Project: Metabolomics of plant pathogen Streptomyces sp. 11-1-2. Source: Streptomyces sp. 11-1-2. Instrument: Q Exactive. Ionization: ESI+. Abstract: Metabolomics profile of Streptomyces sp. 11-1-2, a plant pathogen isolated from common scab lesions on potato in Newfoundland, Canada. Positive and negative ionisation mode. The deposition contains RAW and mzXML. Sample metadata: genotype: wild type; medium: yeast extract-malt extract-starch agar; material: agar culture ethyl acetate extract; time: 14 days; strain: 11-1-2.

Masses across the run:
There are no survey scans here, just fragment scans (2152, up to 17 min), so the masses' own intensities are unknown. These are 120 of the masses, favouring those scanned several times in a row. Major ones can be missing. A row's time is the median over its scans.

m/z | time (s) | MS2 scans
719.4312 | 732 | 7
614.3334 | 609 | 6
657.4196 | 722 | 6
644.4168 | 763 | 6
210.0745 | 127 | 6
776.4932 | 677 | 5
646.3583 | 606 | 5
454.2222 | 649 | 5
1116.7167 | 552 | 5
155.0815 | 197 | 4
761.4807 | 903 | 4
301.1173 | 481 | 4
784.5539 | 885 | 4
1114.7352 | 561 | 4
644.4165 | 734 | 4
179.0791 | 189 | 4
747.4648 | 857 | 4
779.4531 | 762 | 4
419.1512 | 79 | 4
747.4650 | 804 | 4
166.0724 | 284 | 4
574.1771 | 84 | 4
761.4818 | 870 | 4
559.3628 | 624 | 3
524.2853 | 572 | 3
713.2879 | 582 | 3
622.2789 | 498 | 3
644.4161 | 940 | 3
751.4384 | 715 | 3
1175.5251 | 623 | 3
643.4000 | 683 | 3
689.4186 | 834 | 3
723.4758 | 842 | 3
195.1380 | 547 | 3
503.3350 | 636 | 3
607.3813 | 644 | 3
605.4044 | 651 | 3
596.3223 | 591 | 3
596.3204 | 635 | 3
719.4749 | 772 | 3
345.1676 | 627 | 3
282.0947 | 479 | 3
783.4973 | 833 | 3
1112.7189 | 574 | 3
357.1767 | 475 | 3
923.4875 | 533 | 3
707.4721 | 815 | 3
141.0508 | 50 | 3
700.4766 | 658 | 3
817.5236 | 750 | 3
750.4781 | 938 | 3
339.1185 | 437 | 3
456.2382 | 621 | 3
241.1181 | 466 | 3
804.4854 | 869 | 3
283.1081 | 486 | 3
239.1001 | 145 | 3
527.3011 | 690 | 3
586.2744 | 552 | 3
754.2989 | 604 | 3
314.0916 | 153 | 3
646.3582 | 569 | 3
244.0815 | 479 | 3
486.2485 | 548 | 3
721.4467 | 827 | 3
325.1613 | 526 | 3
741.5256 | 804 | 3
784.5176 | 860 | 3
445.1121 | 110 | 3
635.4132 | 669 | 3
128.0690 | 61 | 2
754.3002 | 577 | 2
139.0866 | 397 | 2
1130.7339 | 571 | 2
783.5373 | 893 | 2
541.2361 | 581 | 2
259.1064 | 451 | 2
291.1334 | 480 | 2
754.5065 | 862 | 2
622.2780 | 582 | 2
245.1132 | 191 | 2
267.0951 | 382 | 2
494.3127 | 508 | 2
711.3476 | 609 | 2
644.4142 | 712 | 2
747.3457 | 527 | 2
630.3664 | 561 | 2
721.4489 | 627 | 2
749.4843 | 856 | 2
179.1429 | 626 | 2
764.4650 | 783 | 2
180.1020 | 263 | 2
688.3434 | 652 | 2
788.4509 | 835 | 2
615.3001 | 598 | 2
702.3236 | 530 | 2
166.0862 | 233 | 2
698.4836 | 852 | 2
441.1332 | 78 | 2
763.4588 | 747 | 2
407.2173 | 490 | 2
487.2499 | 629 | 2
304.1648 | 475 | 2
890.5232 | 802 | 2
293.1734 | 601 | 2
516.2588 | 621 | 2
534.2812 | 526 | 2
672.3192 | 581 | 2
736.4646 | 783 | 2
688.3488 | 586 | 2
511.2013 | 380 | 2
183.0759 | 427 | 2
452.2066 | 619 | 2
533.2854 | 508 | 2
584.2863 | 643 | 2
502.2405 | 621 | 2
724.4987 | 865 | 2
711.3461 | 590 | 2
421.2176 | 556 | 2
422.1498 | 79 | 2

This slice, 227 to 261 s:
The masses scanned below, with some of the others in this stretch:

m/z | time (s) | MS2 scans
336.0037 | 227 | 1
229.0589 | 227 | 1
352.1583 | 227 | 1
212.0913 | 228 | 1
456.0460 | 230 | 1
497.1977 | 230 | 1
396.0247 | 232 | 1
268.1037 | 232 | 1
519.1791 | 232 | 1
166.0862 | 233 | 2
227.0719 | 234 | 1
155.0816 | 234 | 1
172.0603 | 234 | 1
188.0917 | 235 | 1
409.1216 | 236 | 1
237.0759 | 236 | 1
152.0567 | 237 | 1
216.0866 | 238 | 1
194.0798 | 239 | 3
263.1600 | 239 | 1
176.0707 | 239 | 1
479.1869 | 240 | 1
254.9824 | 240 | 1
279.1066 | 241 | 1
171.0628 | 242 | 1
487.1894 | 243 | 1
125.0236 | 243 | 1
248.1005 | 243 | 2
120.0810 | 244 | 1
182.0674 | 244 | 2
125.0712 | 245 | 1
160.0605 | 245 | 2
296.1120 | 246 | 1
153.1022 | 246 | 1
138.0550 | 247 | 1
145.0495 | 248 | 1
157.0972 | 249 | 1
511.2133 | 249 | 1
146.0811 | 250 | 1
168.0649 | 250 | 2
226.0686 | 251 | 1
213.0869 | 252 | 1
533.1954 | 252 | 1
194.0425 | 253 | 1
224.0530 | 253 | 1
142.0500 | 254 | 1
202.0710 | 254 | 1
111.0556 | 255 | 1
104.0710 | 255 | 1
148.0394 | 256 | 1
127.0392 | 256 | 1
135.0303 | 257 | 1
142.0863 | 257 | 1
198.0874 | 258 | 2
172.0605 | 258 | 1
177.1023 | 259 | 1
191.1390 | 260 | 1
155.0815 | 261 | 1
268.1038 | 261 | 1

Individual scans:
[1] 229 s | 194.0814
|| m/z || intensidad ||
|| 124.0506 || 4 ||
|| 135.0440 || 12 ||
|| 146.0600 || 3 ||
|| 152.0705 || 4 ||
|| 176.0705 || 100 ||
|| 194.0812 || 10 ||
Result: Ion formula C10H12NO3+; adduct and structure open. Confidence 1.00.
Peak formulas, by exact mass: 194.0812 precursor; 176.0705 C10H10NO2+ loss of H2O; 152.0705 C8H10NO2+ loss of C2H2O; 135.0440 C8H7O2+ loss of C2H5NO

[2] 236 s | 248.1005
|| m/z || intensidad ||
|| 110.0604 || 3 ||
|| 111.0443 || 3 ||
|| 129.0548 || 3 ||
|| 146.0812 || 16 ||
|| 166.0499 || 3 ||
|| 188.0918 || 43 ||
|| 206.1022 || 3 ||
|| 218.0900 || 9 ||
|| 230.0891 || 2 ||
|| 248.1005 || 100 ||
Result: Ion formula probably C10H15N3NaO3+. Confidence 0.69.
Peak formulas, by exact mass: 248.1005 precursor; 218.0900 C9H13N3NaO2+ loss of CH2O; 188.0918 C9H13N2NaO+•; 166.0499 C8H8NO3+ loss of C2H7N2Na; 146.0812 C6H12NO3+; 129.0548 C6H9O3+; 111.0443 C6H7O2+; 110.0604 C6H8NO+

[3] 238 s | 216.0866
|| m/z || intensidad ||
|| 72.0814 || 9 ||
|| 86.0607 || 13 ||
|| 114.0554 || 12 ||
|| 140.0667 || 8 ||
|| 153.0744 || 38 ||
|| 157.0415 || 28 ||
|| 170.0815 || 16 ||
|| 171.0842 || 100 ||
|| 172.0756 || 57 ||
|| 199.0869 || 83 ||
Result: Ion formula probably C9H14NO5+. This spectrum alone may not be enough to confirm it. Some main peaks are unassigned, so the spectrum may be mixed.

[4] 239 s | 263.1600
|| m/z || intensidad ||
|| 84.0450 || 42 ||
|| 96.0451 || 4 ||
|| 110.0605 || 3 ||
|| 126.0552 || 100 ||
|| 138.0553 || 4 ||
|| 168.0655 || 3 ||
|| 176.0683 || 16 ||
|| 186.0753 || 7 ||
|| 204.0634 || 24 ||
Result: Ion formula probably C11H23N2O5+. Confidence 0.65.
Peak formulas, by exact mass: 138.0553 C7H8NO2+; 126.0552 C6H8NO2+; 96.0451 C5H6NO+; 84.0450 C4H6NO+

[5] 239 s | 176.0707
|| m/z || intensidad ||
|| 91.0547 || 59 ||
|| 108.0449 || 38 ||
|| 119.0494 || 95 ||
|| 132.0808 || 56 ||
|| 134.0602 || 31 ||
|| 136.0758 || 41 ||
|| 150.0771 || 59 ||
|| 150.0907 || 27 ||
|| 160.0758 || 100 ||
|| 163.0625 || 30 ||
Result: Ion formula C10H10NO2+; adduct and structure open. Confidence 0.99.
Peak formulas, by exact mass: 163.0625 C9H9NO2+•; 134.0602 C8H8NO+ loss of C2H2O; 132.0808 C9H10N+ loss of CO2; 119.0494 C8H7O+ loss of C2H3NO; 108.0449 C6H6NO+ loss of C4H4O; 91.0547 C7H7+ loss of C3H3NO2

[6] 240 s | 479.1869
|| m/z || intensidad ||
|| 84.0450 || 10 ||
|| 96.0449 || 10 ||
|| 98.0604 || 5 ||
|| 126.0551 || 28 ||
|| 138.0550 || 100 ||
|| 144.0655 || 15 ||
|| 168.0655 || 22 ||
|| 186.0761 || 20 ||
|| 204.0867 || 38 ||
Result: Likely (NAG)(NAM)-None, CC(=O)NC1C(OC2C(CO)OC(O)C(NC(C)=O)C2OC(C)C(=O)O)OC(CO)C(O)C1O or a close isomer (C19H32N2O13, [M+H-H2O]+). Confidence 0.82.
Candidates, with the chance of each: (NAG)(NAM)-None, CC(=O)NC1C(OC2C(CO)OC(O)C(NC(C)=O)C2OC(C)C(=O)O)OC(CO)C(O)C1O as [M+H-H2O]+ (0.35); (NAG)(anNAM)-None, CC(=O)NC1C(OC2C3COC(O3)C(NC(C)=O)C2OC(C)C(=O)O)OC(CO)C(O)C1O as [M+H]+ (0.07); beta-MurNAc-(1->4)-GlcpNAc, CC(=O)NC1C(O)OC(CO)C(OC2OC(CO)C(O)C(OC(C)C(=O)O)C2NC(C)=O)C1O as [M+H-H2O]+ (0.07); CC(=O)NC1C(OC(=O)C(C)OC2C(O)C(CO)OC(O)C2NC(C)=O)OC(CO)C(O)C1O as [M+H-H2O]+ (0.03); none of these (0.48)
Peak formulas, by exact mass: 204.0867 C8H14NO5+; 186.0761 C8H12NO4+; 168.0655 C8H10NO3+; 144.0655 C6H10NO3+; 138.0550 C7H8NO2+; 126.0551 C6H8NO2+; 98.0604 C5H8NO+; 96.0449 C5H6NO+; 84.0450 C4H6NO+

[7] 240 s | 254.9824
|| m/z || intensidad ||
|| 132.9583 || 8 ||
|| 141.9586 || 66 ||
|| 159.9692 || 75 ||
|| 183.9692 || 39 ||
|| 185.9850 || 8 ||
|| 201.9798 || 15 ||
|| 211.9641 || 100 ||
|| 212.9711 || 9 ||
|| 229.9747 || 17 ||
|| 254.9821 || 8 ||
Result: Reads as inorganic or metal-containing ion. Confidence 0.65.

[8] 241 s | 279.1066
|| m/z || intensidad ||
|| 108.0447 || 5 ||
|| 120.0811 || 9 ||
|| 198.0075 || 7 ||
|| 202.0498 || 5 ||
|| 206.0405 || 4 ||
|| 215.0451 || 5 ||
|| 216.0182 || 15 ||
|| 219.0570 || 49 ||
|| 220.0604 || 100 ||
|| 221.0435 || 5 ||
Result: By mass alone: 108.0447 C6H6NO+.

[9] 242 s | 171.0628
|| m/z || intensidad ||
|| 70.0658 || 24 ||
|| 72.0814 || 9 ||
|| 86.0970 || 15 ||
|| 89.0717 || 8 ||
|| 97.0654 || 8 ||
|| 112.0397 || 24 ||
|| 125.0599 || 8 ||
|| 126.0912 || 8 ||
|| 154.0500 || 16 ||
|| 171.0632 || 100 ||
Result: By mass alone: 112.0397 C5H6NO2+.

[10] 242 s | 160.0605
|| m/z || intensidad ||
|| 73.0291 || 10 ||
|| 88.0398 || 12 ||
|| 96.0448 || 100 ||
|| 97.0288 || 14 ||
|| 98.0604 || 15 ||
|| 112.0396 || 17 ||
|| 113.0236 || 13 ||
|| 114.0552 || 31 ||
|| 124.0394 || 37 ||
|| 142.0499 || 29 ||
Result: Ion formula C6H10NO4+; adduct and structure open. Confidence 1.00.
Peak formulas, by exact mass: 142.0499 C6H8NO3+ loss of H2O; 124.0394 C6H6NO2+ loss of 2 H2O; 114.0552 C5H8NO2+ loss of CH2O2; 113.0236 C5H5O3+ loss of CH5NO; 112.0396 C5H6NO2+ loss of CH4O2; 98.0604 C5H8NO+ loss of CH2O3; 97.0288 C5H5O2+ loss of CH5NO2; 96.0448 C5H6NO+ loss of CH2O2 + H2O; 88.0398 C3H6NO2+ loss of C3H4O2; 73.0291 C3H5O2+ loss of C3H5NO2

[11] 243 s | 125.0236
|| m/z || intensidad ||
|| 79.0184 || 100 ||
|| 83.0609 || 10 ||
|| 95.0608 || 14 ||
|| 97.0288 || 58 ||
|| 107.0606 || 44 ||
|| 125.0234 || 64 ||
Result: Ion formula probably C6H5O3+. Confidence 0.79.
Candidates, with the chance of each: O=C1C=CC(O)=CC1=O as [M+H]+ (in silico) (0.08); 2,5-Furandicarboxaldehyde, O=Cc1ccc(C=O)o1 as [M+H]+ (0.06); cis,cis-muconic acid, O=C(O)C=CC=CC(=O)O as [M+H-H2O]+ (0.05); 2-(5-oxofuran-2-ylidene)acetaldehyde, O=CC=C1C=CC(=O)O1 as [M+H]+ (0.03); none of these (0.78)
Peak formulas, by exact mass: 125.0234 precursor; 97.0288 C5H5O2+ loss of CO; 79.0184 C5H3O+ loss of CH2O2

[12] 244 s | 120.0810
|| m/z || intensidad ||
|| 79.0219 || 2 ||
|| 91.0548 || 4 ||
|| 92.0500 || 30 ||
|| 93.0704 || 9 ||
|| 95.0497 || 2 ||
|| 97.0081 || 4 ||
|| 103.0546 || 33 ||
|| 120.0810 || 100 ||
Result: Ion formula C8H10N+; adduct and structure open. Confidence 1.00.
Peak formulas, by exact mass: 120.0810 precursor; 103.0546 C8H7+ loss of NH3; 93.0704 C7H9+ loss of HCN; 92.0500 C6H6N+ loss of C2H4; 91.0548 C7H7+ loss of CH3N

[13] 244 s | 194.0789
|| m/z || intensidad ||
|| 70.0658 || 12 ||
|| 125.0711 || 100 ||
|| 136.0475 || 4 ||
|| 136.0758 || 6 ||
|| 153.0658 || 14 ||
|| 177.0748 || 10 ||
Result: Ion formula probably C8H13NNaO3+. Another ion of the same compound would help confirm this. Some main peaks are unassigned, so the spectrum may be mixed.

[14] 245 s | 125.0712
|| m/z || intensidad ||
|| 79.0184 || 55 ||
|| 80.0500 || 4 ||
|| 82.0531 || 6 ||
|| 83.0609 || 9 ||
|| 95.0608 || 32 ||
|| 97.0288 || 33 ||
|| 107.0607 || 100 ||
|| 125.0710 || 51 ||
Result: Likely formula C6H8N2O ([M+H]+, ion C6H9N2O+). Confidence 0.85.
Candidates for C6H8N2O [M+H]+, with the chance of each: 2-pyrazin-2-ylethanol, OCCc1cnccn1 (0.49); 3-(1H-imidazol-5-yl)prop-2-en-1-ol, OCC=Cc1cnc[nH]1 (0.08); none of these (0.43)
Peak formulas, by exact mass: 125.0710 precursor; 107.0607 C6H7N2+ loss of H2O; 95.0608 C5H7N2+ loss of CH2O; 83.0609 C4H7N2+ loss of C2H2O; 79.0184 C5H3O+ loss of CH6N2

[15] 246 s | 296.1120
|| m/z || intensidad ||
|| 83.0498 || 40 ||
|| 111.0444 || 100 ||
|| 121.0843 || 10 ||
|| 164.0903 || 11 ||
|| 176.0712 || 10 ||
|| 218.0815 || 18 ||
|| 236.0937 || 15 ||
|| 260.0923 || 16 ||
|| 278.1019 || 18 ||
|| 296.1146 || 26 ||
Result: Ion formula probably C14H18NO6+. Confidence 0.77.
Peak formulas, by exact mass: 296.1146 precursor; 278.1019 C14H16NO5+ loss of H2O; 260.0923 C14H14NO4+ loss of 2 H2O; 218.0815 C12H12NO3+ loss of C2H6O3; 176.0712 C10H10NO2+; 111.0444 C6H7O2+; 83.0498 C5H7O+

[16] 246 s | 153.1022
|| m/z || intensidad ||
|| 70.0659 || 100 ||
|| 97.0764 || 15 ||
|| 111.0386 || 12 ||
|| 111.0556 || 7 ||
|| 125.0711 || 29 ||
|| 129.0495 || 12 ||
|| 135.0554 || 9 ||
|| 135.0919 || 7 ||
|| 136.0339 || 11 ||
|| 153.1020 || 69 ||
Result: Likely formula C8H12N2O ([M+H]+, ion C8H13N2O+). Confidence 0.82.
Candidates for C8H12N2O [M+H]+, with the chance of each: N-prop-2-ynylpyrrolidine-2-carboxamide, C#CCNC(=O)C1CCCN1 (0.37); none of these (0.63)
Peak formulas, by exact mass: 153.1020 precursor; 135.0919 C8H11N2+ loss of H2O; 125.0711 C6H9N2O+ loss of C2H4; 111.0556 C5H7N2O+ loss of C3H6; 97.0764 C5H9N2+ loss of C3H4O; 70.0659 C4H8N+ loss of C4H5NO

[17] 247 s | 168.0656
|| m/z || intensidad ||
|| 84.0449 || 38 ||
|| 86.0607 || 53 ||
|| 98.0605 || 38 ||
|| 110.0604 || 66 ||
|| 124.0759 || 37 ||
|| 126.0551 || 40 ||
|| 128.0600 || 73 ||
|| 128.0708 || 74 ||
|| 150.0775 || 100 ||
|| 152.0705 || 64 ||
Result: Ion formula C8H10NO3+; adduct and structure open. Confidence 0.99.
Peak formulas, by exact mass: 126.0551 C6H8NO2+ loss of C2H2O; 124.0759 C7H10NO+ loss of CO2; 110.0604 C6H8NO+ loss of C2H2O2; 98.0605 C5H8NO+ loss of C3H2O2; 86.0607 C4H8NO+ loss of C4H2O2; 84.0449 C4H6NO+ loss of C4H4O2

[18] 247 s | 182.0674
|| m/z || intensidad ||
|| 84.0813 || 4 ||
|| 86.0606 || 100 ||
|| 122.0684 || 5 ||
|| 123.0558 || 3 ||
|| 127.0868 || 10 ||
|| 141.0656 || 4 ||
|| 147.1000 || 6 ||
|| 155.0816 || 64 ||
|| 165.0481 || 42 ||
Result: Ion formula C6H8N5O2+; adduct and structure open. A better scan would help confirm this. Some main peaks are unassigned, so the spectrum may be mixed.

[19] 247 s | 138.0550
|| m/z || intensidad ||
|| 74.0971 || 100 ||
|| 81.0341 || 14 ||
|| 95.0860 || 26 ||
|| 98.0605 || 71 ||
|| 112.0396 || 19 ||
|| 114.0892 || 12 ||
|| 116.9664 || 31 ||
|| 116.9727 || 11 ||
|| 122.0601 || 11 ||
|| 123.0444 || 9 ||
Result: Ion formula C7H8NO2+; adduct and structure open. Some main peaks are unassigned, so the spectrum may be mixed.

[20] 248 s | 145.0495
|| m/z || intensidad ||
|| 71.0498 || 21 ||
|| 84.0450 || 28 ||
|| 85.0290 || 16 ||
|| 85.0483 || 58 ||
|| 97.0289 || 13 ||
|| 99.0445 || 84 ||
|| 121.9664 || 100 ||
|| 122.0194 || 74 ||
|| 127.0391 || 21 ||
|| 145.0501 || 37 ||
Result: Ion formula C6H9O4+; adduct and structure open.

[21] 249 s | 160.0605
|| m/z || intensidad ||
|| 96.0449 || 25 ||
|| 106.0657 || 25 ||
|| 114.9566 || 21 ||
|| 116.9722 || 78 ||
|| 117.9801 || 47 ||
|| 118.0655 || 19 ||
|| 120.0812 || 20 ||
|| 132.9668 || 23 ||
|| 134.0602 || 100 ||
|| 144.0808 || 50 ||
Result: Ion formula C6H10NO4+; adduct and structure open. A better scan would help confirm this. Some main peaks are unassigned, so the spectrum may be mixed.

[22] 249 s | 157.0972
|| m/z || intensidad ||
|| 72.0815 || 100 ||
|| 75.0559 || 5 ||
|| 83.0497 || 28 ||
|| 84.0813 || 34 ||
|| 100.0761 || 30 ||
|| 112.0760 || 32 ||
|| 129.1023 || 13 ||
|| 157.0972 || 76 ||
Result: Likely formula C7H12N2O2 ([M+H]+, ion C7H13N2O2+). Confidence 0.98.
Candidates for C7H12N2O2 [M+H]+, with the chance of each: CC(C)C1NC(=O)CNC1=O (0.10); 3-propylpiperazine-2,5-dione, CCCC1NC(=O)CNC1=O (0.03); none of these (0.87)
Peak formulas, by exact mass: 157.0972 precursor; 129.1023 C6H13N2O+ loss of CO; 112.0760 C6H10NO+ loss of CH3NO; 100.0761 C5H10NO+ loss of C2H3NO; 84.0813 C5H10N+ loss of C2H3NO2; 83.0497 C5H7O+ loss of C2H6N2O; 75.0559 C2H7N2O+ loss of C5H6O; 72.0815 C4H10N+ loss of C3H3NO2

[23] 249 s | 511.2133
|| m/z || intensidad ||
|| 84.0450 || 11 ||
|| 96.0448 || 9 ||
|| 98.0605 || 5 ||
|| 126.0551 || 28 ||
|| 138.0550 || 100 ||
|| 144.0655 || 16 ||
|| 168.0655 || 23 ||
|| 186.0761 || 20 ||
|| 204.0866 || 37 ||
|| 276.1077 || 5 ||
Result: Ion formula C20H35N2O13+; adduct and structure open. Confidence 1.00.
Peak formulas, by exact mass: 276.1077 C11H18NO7+; 204.0866 C8H14NO5+; 186.0761 C8H12NO4+; 168.0655 C8H10NO3+; 144.0655 C6H10NO3+; 138.0550 C7H8NO2+; 126.0551 C6H8NO2+; 98.0605 C5H8NO+; 96.0448 C5H6NO+; 84.0450 C4H6NO+

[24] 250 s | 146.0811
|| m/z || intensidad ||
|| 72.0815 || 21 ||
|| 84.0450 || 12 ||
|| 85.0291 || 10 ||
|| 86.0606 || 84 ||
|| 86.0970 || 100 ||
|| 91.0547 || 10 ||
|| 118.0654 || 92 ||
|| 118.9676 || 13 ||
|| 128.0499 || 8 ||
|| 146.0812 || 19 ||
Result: Ion formula probably C6H12NO3+. Confidence 0.78.
Peak formulas, by exact mass: 146.0812 precursor; 86.0606 C4H8NO+ loss of C2H4O2; 85.0291 C4H5O2+ loss of C2H7NO; 84.0450 C4H6NO+ loss of C2H6O2; 72.0815 C4H10N+ loss of C2H2O3

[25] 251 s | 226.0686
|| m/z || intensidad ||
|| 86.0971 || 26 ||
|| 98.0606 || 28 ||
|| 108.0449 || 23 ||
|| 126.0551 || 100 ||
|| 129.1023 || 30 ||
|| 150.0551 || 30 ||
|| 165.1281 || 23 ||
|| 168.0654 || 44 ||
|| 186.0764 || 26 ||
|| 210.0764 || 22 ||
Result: Ion formula C8H13NNaO5+; adduct and structure open. Another ion of the same compound would help confirm this. Confidence 0.92.
Peak formulas, by exact mass: 186.0764 C8H12NO4+ loss of HNaO; 168.0654 C8H10NO3+; 150.0551 C8H8NO2+; 126.0551 C6H8NO2+; 108.0449 C6H6NO+; 98.0606 C5H8NO+; 86.0971 C5H12N+

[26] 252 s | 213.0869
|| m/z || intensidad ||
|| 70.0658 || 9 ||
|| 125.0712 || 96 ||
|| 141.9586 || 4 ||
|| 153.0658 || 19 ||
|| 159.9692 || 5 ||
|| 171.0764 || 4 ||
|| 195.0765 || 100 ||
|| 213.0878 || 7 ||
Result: [M+H]+ of C9H12N2O4; a weak lead is O=C(O)CC1NC(=O)C2CCCN2C1=O or something close to it. Confidence 0.57. Likely class: Carboxylic acids and derivatives.
Peak formulas, by exact mass: 213.0878 precursor; 195.0765 C9H11N2O3+ loss of H2O; 171.0764 C7H11N2O3+ loss of C2H2O; 153.0658 C7H9N2O2+ loss of C2H4O2; 125.0712 C6H9N2O+ loss of C3H4O3; 70.0658 C4H8N+

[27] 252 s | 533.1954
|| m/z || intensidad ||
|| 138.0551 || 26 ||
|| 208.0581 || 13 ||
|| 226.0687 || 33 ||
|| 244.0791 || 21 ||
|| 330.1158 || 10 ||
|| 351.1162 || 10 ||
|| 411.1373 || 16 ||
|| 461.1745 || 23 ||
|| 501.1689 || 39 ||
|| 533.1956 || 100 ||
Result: Likely formula C20H34N2O13 ([M+Na]+, ion C20H34N2NaO13+). Confidence 0.99.
Candidates for C20H34N2O13 [M+Na]+, with the chance of each: COC1OC(CO)C(OC2OC(CO)C(O)C(O)C2NC(C)=O)C(OC(C)C(=O)O)C1NC(C)=O (in silico) (0.18); none of these (0.82)
Peak formulas, by exact mass: 533.1956 precursor; 501.1689 C19H30N2NaO12+ loss of CH4O; 461.1745 C17H30N2NaO11+ loss of C3H4O2; 411.1373 C16H24N2NaO9+; 351.1162 C14H20N2NaO7+; 330.1158 C12H21NNaO8+; 244.0791 C8H15NNaO6+; 226.0687 C8H13NNaO5+; 208.0581 C8H11NNaO4+; 138.0551 C7H8NO2+

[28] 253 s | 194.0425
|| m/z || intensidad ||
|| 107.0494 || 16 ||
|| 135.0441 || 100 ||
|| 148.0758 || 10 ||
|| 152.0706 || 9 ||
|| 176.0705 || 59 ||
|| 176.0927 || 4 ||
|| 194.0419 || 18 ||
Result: No confident match or formula.

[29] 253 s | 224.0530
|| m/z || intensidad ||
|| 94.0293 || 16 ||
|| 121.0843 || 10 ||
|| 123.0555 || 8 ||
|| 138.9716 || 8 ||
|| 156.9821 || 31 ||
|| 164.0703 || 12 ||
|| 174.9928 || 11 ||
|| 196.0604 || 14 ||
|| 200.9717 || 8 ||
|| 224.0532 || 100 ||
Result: Ion formula C8H11NNaO5+; adduct and structure open. Another ion of the same compound would help confirm this.

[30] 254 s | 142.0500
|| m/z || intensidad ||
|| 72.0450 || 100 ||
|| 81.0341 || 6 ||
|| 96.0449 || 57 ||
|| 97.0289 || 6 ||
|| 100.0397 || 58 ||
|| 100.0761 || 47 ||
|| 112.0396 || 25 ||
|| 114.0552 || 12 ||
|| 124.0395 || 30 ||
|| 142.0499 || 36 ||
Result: Ion formula C6H8NO3+; adduct and structure open. Confidence 0.98.
Peak formulas, by exact mass: 142.0499 precursor; 124.0395 C6H6NO2+ loss of H2O; 114.0552 C5H8NO2+ loss of CO; 112.0396 C5H6NO2+ loss of CH2O; 100.0397 C4H6NO2+ loss of C2H2O; 97.0289 C5H5O2+ loss of CH3NO; 96.0449 C5H6NO+ loss of CH2O2; 81.0341 C5H5O+ loss of CH3NO2; 72.0450 C3H6NO+ loss of C3H2O2

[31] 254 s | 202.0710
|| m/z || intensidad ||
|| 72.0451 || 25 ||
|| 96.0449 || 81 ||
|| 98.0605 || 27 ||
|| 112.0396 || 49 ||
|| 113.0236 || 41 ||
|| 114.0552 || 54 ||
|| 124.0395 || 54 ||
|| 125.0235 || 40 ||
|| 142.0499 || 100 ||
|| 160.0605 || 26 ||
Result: Ion formula C8H12NO5+; adduct and structure open. Confidence 1.00.
Candidates, with the chance of each: CC(=O)NC1C(=O)OC(CO)C(O)C1O as [M+H-H2O]+ (0.17); CC(=O)NC1=CC(O)C(CO)OC1=O as [M+H]+ (0.12); CC(=O)NC1C2OCC(O2)C2OC12O as [M+H]+ (0.05); none of these (0.66)
Peak formulas, by exact mass: 160.0605 C6H10NO4+ loss of C2H2O; 142.0499 C6H8NO3+ loss of C2H4O2; 125.0235 C6H5O3+ loss of C2H7NO2; 124.0395 C6H6NO2+ loss of C2H6O3; 114.0552 C5H8NO2+ loss of C3H4O3; 113.0236 C5H5O3+ loss of C3H7NO2; 112.0396 C5H6NO2+ loss of C3H6O3; 98.0605 C5H8NO+; 96.0449 C5H6NO+; 72.0451 C3H6NO+

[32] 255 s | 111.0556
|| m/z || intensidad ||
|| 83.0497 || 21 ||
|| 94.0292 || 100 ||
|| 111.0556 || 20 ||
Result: Likely formula C5H6N2O ([M+H]+, ion C5H7N2O+). Confidence 0.95.
Peak formulas, by exact mass: 111.0556 precursor; 94.0292 C5H4NO+ loss of NH3

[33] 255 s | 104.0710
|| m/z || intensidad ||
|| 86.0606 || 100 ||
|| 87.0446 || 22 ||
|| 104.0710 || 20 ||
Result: Likely formula C4H9NO2 ([M+H]+, ion C4H10NO2+). Confidence 0.71.
Candidates for C4H9NO2 [M+H]+, with the chance of each: 3-amino-3-hydroxybutan-2-one, CC(=O)C(C)(N)O (0.19); HBA, CC(O)CC(N)=O (0.08); 3-amino-2-hydroxybutanal, CC(N)C(O)C=O (0.08); 3-Aminobutanoic acid, CC(N)CC(=O)O (0.07); none of these (0.58)
Peak formulas, by exact mass: 104.0710 precursor; 87.0446 C4H7O2+ loss of NH3; 86.0606 C4H8NO+ loss of H2O

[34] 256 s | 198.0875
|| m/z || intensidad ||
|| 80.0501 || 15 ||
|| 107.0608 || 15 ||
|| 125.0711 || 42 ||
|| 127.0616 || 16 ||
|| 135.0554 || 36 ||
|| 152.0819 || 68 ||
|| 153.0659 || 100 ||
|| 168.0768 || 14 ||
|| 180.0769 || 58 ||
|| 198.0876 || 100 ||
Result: Ion formula C8H12N3O3+; adduct and structure open. Confidence 1.00.
Peak formulas, by exact mass: 198.0876 precursor; 180.0769 C8H10N3O2+ loss of H2O; 168.0768 C7H10N3O2+ loss of CH2O; 153.0659 C7H9N2O2+ loss of CH3NO; 152.0819 C7H10N3O+ loss of CH2O2; 135.0554 C7H7N2O+ loss of CH5NO2; 125.0711 C6H9N2O+ loss of C2H3NO2; 107.0608 C6H7N2+ loss of C2H5NO3; 80.0501 C5H6N+

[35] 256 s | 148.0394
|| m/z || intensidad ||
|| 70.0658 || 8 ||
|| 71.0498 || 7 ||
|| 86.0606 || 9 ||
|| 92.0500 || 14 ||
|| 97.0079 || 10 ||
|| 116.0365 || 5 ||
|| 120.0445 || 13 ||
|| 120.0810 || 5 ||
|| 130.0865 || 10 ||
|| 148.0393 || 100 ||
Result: Likely formula C8H5NO2 ([M+H]+, ion C8H6NO2+).

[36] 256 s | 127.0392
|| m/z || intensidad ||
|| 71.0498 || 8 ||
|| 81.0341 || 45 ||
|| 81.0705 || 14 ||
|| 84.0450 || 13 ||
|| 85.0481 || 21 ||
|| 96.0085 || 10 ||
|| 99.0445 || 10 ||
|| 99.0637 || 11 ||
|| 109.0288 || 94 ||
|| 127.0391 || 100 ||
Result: Ion formula C6H7O3+; adduct and structure open. Confidence 1.00.
Peak formulas, by exact mass: 127.0391 precursor; 109.0288 C6H5O2+ loss of H2O; 99.0445 C5H7O2+ loss of CO; 81.0341 C5H5O+ loss of CH2O2; 71.0498 C4H7O+ loss of C2O2

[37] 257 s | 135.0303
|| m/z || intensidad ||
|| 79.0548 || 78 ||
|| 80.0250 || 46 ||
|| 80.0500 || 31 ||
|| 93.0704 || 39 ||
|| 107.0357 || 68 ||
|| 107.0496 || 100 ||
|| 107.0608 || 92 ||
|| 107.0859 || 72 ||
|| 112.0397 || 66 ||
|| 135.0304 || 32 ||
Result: Ion formula probably C5H3N4O+. Another ion of the same compound would help confirm this.

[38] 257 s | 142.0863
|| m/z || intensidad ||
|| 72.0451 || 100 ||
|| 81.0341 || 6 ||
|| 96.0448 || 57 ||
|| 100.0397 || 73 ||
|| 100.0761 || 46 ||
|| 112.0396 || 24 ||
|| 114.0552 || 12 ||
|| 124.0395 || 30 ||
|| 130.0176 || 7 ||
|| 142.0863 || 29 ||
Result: Ion formula C7H12NO2+; adduct and structure open. Confidence 0.99.
Peak formulas, by exact mass: 142.0863 precursor; 114.0552 C5H8NO2+ loss of C2H4; 112.0396 C5H6NO2+ loss of C2H6; 100.0761 C5H10NO+ loss of C2H2O; 100.0397 C4H6NO2+ loss of C3H6; 96.0448 C5H6NO+ loss of C2H6O; 81.0341 C5H5O+ loss of C2H7NO; 72.0451 C3H6NO+ loss of C4H6O

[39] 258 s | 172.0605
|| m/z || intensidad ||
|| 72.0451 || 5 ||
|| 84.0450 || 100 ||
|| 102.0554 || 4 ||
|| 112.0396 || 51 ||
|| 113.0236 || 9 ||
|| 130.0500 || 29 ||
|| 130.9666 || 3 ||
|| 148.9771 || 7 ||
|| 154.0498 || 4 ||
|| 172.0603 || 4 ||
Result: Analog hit: N-acetyl-dl-glutamic acid | CC(=O)NC(CCC(=O)O)C(=O)O | [M+H]+ | delta -18.0106 | -H2O. That gives C7H10NO4+. The scaffold is a hypothesis.
Peak formulas, by exact mass: 172.0603 precursor; 154.0498 C7H8NO3+ loss of H2O; 130.0500 C5H8NO3+ loss of C2H2O; 112.0396 C5H6NO2+ loss of C2H4O2; 102.0554 C4H8NO2+ loss of C3H2O2; 84.0450 C4H6NO+ loss of C3H4O3

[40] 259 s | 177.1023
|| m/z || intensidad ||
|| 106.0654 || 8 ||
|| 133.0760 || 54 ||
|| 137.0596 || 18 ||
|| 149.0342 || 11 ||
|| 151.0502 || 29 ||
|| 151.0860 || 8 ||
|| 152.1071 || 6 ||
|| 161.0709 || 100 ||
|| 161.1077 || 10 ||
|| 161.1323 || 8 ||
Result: Ion formula probably C10H13N2O+. Confidence 0.87.
Peak formulas, by exact mass: 161.0709 C9H9N2O+ loss of CH4; 151.0860 C8H11N2O+ loss of C2H2; 133.0760 C8H9N2+ loss of C2H4O; 106.0654 C7H8N+ loss of C3H5NO

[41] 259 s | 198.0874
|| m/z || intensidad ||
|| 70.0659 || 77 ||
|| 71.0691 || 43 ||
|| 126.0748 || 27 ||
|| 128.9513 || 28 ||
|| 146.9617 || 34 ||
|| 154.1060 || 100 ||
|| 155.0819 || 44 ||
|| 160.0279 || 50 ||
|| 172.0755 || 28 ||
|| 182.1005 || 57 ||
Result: Ion formula C8H12N3O3+; adduct and structure open. A better scan would help confirm this. Some main peaks are unassigned, so the spectrum may be mixed.

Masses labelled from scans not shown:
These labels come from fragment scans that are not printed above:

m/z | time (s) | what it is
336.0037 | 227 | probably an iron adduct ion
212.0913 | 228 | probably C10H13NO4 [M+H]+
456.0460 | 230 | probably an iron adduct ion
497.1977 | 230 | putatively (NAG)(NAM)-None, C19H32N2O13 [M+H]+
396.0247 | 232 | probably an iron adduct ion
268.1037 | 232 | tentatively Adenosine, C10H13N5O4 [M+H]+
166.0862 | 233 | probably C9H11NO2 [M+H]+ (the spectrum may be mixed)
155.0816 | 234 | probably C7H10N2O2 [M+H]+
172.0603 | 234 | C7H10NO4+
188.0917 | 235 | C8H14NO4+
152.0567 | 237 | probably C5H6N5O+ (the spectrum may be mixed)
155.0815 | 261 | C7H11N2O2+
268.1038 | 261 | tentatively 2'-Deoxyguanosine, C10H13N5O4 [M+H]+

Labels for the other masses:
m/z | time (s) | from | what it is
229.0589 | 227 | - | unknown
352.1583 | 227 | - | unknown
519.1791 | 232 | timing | probably [M+Na]+ of the molecule that gives 497.1977 (putatively (NAG)(NAM)-None)
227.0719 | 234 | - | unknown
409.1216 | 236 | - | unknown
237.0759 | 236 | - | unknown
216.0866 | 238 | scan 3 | tentatively C9H14NO5+ (the spectrum may be mixed)
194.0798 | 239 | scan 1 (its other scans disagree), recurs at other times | C10H12NO3+ (perhaps background, or a peak's tail)
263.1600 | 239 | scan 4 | tentatively C11H23N2O5+
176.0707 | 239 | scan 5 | C10H10NO2+
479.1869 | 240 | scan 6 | likely (NAG)(NAM)-None or an isomer, C19H32N2O13 [M+H-H2O]+
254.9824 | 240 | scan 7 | probably an inorganic or metal-containing ion
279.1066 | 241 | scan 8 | unknown
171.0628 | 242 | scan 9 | unknown
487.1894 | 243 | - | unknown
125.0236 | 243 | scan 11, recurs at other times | tentatively C6H5O3+ (perhaps background, or a peak's tail)
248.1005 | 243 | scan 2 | tentatively C10H15N3NaO3+
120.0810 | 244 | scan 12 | C8H10N+
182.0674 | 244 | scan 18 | probably C6H8N5O2+ (the spectrum may be mixed)
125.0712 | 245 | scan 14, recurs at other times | probably C6H8N2O [M+H]+ (perhaps background, or a peak's tail)
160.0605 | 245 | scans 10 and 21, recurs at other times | C6H10NO4+ (perhaps background, or a peak's tail)
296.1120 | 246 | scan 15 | tentatively C14H18NO6+
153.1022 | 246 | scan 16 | probably C8H12N2O [M+H]+
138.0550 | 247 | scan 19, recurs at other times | probably C7H8NO2+ (the spectrum may be mixed) (perhaps background, or a peak's tail)
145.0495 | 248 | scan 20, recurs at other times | probably C6H9O4+ (perhaps background, or a peak's tail)
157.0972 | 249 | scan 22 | probably C7H12N2O2 [M+H]+
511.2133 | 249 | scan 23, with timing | probably [M+H]+ of the molecule that gives 533.1954 (C20H34N2O13)
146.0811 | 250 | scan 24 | tentatively C6H12NO3+
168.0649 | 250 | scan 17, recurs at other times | C8H10NO3+ (perhaps background, or a peak's tail)
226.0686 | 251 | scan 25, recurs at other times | probably C8H13NNaO5+ (perhaps background, or a peak's tail)
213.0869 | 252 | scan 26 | tentatively O=C(O)CC1NC(=O)C2CCCN2C1=O or an isomer, C9H12N2O4 [M+H]+
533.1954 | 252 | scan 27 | probably C20H34N2O13 [M+Na]+
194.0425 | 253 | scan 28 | unknown
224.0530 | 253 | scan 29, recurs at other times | probably C8H11NNaO5+ (perhaps background, or a peak's tail)
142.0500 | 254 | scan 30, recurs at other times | C6H8NO3+ (perhaps background, or a peak's tail)
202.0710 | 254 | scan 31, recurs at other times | C8H12NO5+ (perhaps background, or a peak's tail)
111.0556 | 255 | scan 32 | probably C5H6N2O [M+H]+
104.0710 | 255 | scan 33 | probably C4H9NO2 [M+H]+
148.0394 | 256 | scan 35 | probably C8H5NO2 [M+H]+
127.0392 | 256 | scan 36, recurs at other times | C6H7O3+ (perhaps background, or a peak's tail)
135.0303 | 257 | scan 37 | tentatively C5H3N4O+
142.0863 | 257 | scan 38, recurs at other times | C7H12NO2+ (perhaps background, or a peak's tail)
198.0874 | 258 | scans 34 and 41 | C8H12N3O3+
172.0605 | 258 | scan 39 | C7H10NO4+
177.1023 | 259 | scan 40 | tentatively C10H13N2O+
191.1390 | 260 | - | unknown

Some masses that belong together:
- At 230 s, 2 masses probably come from one molecule, putatively (NAG)(NAM)-None (C19H32N2O13): 497.1977 [M+H]+ and 519.1791 [M+Na]+.
- At 252 s, 2 masses probably come from one molecule, C20H34N2O13: 533.1954 [M+Na]+ and 511.2133 [M+H]+.